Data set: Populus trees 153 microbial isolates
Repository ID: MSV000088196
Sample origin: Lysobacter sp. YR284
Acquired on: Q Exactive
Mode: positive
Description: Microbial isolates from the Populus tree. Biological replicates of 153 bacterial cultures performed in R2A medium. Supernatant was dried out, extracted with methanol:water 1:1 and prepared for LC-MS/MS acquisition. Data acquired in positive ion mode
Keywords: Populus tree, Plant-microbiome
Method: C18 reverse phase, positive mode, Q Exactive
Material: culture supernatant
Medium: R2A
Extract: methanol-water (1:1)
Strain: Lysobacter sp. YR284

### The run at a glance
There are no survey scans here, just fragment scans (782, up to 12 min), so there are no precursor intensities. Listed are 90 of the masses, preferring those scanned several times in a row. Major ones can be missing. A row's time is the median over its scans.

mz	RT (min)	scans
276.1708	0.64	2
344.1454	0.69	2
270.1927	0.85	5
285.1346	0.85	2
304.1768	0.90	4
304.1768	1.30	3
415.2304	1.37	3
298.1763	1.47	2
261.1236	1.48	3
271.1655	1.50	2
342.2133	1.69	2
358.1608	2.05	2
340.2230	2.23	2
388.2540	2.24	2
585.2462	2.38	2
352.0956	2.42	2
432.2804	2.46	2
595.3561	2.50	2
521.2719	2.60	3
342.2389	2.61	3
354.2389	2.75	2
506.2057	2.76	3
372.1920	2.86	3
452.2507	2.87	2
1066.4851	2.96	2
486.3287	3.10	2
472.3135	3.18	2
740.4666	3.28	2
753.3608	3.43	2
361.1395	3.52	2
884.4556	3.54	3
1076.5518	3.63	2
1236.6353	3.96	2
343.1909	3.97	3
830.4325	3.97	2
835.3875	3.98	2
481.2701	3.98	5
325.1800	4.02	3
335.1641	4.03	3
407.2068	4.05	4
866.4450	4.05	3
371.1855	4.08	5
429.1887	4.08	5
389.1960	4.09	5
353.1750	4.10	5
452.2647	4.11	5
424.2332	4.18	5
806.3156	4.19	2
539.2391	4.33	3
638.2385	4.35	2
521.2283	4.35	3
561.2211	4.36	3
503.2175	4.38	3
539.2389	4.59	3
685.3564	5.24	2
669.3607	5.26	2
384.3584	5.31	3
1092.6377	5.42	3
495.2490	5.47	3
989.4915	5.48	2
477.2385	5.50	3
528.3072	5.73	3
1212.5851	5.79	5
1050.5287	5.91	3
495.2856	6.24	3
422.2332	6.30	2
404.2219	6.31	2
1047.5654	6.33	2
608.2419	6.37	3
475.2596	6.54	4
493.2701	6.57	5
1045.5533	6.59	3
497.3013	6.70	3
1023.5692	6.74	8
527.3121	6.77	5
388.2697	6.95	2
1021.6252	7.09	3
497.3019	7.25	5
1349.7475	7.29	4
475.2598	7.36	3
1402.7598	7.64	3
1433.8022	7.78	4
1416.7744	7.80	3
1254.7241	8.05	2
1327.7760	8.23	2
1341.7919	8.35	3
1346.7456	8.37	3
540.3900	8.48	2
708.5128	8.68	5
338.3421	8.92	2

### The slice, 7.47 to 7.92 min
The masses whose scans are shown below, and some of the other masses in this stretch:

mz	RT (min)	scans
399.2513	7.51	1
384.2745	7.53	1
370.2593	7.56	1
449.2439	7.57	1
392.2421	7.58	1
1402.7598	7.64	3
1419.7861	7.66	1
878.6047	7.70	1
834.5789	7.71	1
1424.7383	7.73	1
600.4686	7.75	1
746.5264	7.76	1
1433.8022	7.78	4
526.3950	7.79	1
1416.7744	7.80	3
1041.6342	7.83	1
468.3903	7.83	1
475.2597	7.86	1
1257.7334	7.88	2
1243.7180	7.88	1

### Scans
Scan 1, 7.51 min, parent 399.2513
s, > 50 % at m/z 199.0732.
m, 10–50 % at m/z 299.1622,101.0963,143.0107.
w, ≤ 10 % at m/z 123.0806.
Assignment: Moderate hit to Tri(butoxyethyl)phosphate, CCCCOCCOP(=O)(OCCOCCCC)OCCOCCCC; C18H39O7P as [M+H]+. The formula is firmer than the structure. (Organic phosphoric acids and derivatives).
Fragment ions:
- 143.0107 = C2H8O5P+
- 199.0732 = C6H16O5P+
- 299.1622 = C12H28O6P+

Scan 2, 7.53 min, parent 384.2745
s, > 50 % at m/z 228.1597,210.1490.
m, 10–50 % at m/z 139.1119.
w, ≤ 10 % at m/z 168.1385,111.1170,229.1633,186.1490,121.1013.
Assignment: Ion formula C21H38NO5+; adduct and structure open. (p = 0.96).
Fragment ions:
- 111.1170 = C8H15+
- 121.1013 = C9H13+
- 139.1119 = C9H15O+
- 168.1385 = C10H18NO+
- 186.1490 = C10H20NO2+
- 210.1490 = C12H20NO2+
- 228.1597 = C12H22NO3+

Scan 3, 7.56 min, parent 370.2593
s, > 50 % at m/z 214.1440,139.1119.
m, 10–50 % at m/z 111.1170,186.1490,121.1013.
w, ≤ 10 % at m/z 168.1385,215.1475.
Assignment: Ion formula C20H36NO5+; adduct and structure open. (p = 0.93).
Fragment ions:
- 111.1170 = C8H15+
- 121.1013 = C9H13+
- 139.1119 = C9H15O+
- 168.1385 = C10H18NO+
- 186.1490 = C10H20NO2+
- 214.1440 = C11H20NO3+

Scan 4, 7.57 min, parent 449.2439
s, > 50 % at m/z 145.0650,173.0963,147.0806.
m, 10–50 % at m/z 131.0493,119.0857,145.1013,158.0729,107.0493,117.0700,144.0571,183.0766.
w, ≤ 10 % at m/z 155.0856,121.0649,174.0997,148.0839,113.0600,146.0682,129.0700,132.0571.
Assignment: Candidate ion formulas, none certain: C27H33N2O4+ 0.80. If right, neutral C27H32N2O4, [M+H]+. Assuming C27H33N2O4+: assigned product ions: 183.0766 C8H11N2O3+, 173.0963 C12H13O+, 155.0856 C12H11+, 147.0806 C10H11O+, 145.1013 C11H13+, 145.0650 C10H9O+, 131.0493 C9H7O+, 129.0700 C10H9+, 121.0649 C8H9O+, 119.0857 C9H11+, 117.0700 C9H9+, 113.0600 C6H9O2+, 107.0493 C7H7O+. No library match.

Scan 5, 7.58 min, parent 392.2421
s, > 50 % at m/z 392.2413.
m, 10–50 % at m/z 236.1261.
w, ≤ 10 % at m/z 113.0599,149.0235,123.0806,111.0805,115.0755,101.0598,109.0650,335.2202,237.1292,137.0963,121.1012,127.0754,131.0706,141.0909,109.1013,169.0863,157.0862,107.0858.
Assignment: Best ion formula, uncertain: C20H35NNaO5+. Another ion of the same compound would help confirm this. (p = 0.88).
Fragment ions:
- 101.0598 = C5H9O2+
- 107.0858 = C8H11+
- 109.0650 = C7H9O+
- 109.1013 = C8H13+
- 111.0805 = C7H11O+
- 113.0599 = C6H9O2+
- 115.0755 = C6H11O2+
- 121.1012 = C9H13+
- 123.0806 = C8H11O+
- 127.0754 = C7H11O2+
- 131.0706 = C6H11O3+
- 137.0963 = C9H13O+
- 141.0909 = C8H13O2+
- 149.0235 = C8H5O3+
- 157.0862 = C8H13O3+
- 169.0863 = C9H13O3+
- 236.1261 = C11H19NNaO3+
- 335.2202 = C18H32NaO4+
- 392.2413 = C20H35NNaO5+ precursor

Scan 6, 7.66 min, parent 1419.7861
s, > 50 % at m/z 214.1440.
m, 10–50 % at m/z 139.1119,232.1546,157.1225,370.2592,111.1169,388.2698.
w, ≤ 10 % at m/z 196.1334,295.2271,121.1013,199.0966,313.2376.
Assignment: Fragments with one fitting formula: 157.1225 C9H17O2+, 139.1119 C9H15O+, 121.1013 C9H13+, 111.1169 C8H15+. No formula scored well. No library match.

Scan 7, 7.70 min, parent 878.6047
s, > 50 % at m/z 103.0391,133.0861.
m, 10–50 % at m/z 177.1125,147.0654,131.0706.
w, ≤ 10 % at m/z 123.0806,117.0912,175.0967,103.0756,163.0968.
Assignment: Fragments with one fitting formula: 147.0654 C6H11O4+, 133.0861 C6H13O3+, 131.0706 C6H11O3+, 123.0806 C8H11O+, 117.0912 C6H13O2+, 103.0391 C4H7O3+. Commonly read as 133.0861 (polyethylene glycol unit), though other structures fit. No formula scored well. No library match.

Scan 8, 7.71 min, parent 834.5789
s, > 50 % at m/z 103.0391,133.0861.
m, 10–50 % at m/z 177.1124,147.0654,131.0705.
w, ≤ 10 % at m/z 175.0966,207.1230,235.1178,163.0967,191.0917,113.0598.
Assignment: Fragments with one fitting formula: 147.0654 C6H11O4+, 133.0861 C6H13O3+, 131.0705 C6H11O3+, 103.0391 C4H7O3+. Commonly read as 133.0861 (polyethylene glycol unit), though other structures fit. No formula scored well. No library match.

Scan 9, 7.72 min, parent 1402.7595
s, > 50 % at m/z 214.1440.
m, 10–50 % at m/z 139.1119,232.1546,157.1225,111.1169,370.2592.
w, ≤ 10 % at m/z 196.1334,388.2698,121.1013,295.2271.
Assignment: Fragments with one fitting formula: 157.1225 C9H17O2+, 139.1119 C9H15O+, 121.1013 C9H13+, 111.1169 C8H15+. No formula scored well. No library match.

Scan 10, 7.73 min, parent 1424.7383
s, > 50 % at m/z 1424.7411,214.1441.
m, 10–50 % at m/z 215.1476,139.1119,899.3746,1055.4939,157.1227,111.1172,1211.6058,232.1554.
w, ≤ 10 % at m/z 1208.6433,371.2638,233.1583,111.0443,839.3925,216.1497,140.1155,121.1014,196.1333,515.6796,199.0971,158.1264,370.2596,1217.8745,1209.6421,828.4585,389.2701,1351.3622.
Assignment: Fragments with one fitting formula: 157.1227 C9H17O2+, 139.1119 C9H15O+, 121.1014 C9H13+, 111.1172 C8H15+, 111.0443 C6H7O2+. No formula scored well. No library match.

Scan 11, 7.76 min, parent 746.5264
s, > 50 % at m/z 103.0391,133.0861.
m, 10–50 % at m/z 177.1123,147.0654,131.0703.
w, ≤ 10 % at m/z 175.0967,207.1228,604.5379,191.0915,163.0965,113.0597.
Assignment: C36H76NO14+; most likely C36H72O14 as [M+NH4]+. No structure assigned. (p = 0.96). Class: Carboxylic acids and derivatives.
Structure candidates for C36H72O14 [M+NH4]+, most likely first:
- 0.21 CCCCCCCCCCCCOCCOCCOCCOCCOCCOCCOCCOCCOCCOCCOCCOCC(=O)O
- 0.19 CCCCCCCCOCCOCCOCCOCCOCCOCCOCCOCCOCCOCCOCCOCC(=O)OC(C)(C)C
- 0.60 not listed
Fragment ions:
- 103.0391 = C4H7O3+
- 113.0597 = C6H9O2+
- 131.0703 = C6H11O3+
- 133.0861 = C6H13O3+
- 147.0654 = C6H11O4+
- 163.0965 = C7H15O4+
- 175.0967 = C8H15O4+
- 177.1123 = C8H17O4+
- 191.0915 = C8H15O5+
- 207.1228 = C9H19O5+

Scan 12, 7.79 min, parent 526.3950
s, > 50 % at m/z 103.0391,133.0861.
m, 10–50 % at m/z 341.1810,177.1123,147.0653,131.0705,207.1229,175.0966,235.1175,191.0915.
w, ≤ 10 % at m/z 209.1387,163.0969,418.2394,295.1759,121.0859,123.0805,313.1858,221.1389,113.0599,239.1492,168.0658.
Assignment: C26H56NO9+; most likely C26H52O9 as [M+NH4]+. No structure assigned. (p = 0.99). Class: Carboxylic acids and derivatives.
Fragment ions:
- 103.0391 = C4H7O3+
- 113.0599 = C6H9O2+
- 121.0859 = C5H13O3+
- 123.0805 = C8H11O+
- 131.0705 = C6H11O3+
- 133.0861 = C6H13O3+
- 147.0653 = C6H11O4+
- 163.0969 = C7H15O4+
- 168.0658 = C8H10NO3+
- 175.0966 = C8H15O4+
- 177.1123 = C8H17O4+
- 191.0915 = C8H15O5+
- 207.1229 = C9H19O5+
- 209.1387 = C9H21O5+
- 221.1389 = C10H21O5+
- 235.1175 = C10H19O6+
- 239.1492 = C10H23O6+
- 295.1759 = C13H27O7+
- 313.1858 = C13H29O8+
- 341.1810 = C14H29O9+

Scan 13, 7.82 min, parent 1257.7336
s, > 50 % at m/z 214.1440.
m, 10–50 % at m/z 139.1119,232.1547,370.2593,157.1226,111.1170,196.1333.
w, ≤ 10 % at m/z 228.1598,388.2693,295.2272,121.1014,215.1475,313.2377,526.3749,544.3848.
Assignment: Fragments with one fitting formula: 157.1226 C9H17O2+, 139.1119 C9H15O+, 121.1014 C9H13+, 111.1170 C8H15+. No formula scored well. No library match.

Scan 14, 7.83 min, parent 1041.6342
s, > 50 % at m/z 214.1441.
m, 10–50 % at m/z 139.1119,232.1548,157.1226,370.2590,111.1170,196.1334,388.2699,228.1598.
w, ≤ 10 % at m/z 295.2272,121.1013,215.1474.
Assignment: Fragments with one fitting formula: 157.1226 C9H17O2+, 139.1119 C9H15O+, 121.1013 C9H13+, 111.1170 C8H15+. No formula scored well. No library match.

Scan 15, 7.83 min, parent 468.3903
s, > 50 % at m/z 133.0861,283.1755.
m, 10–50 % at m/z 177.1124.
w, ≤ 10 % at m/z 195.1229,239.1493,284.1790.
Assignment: C24H54NO7+; most likely C24H50O7 as [M+NH4]+. No structure assigned. (p = 0.96). Class: Organooxygen compounds.
Fragment ions:
- 195.1229 = C8H19O5+
- 239.1493 = C10H23O6+
- 283.1755 = C12H27O7+

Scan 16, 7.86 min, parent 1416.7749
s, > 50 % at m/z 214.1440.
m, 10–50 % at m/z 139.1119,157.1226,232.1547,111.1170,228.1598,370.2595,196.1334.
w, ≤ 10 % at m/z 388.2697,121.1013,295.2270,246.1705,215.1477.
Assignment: Fragments with one fitting formula: 157.1226 C9H17O2+, 139.1119 C9H15O+, 121.1013 C9H13+, 111.1170 C8H15+. No formula scored well. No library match.

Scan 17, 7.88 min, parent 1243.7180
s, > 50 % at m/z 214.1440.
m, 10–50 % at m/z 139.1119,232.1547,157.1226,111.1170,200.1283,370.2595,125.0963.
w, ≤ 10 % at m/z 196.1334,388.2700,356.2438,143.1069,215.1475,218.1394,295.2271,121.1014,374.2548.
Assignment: Fragments with one fitting formula: 157.1226 C9H17O2+, 143.1069 C8H15O2+, 139.1119 C9H15O+, 125.0963 C8H13O+, 121.1014 C9H13+, 111.1170 C8H15+. No formula scored well. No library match.

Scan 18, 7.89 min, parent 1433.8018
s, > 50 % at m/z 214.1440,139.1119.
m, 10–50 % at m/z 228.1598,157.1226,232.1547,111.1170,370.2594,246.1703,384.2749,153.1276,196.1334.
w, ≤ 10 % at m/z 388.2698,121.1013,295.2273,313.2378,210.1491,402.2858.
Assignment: Fragments with one fitting formula: 157.1226 C9H17O2+, 153.1276 C10H17O+, 139.1119 C9H15O+, 121.1013 C9H13+, 111.1170 C8H15+. No formula scored well. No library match.

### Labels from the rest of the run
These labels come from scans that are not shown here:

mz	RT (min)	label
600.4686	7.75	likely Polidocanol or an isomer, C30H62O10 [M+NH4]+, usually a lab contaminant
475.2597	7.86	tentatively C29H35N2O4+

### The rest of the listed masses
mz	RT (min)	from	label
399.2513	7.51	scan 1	tentatively Tri(butoxyethyl)phosphate or an isomer, C18H39O7P [M+H]+, usually a lab contaminant
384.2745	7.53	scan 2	C21H38NO5+
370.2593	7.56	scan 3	C20H36NO5+
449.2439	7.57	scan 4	no label
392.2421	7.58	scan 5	tentatively C20H35NNaO5+
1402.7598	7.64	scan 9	no label
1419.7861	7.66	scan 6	no label
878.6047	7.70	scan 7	no label
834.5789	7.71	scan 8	no label
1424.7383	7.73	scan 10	no label
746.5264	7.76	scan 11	probably C36H72O14 [M+NH4]+
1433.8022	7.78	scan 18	no label
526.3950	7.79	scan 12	probably C26H52O9 [M+NH4]+
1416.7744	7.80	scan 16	no label
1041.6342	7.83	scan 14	no label
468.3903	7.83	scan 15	probably C24H50O7 [M+NH4]+
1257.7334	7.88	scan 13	no label
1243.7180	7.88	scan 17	no label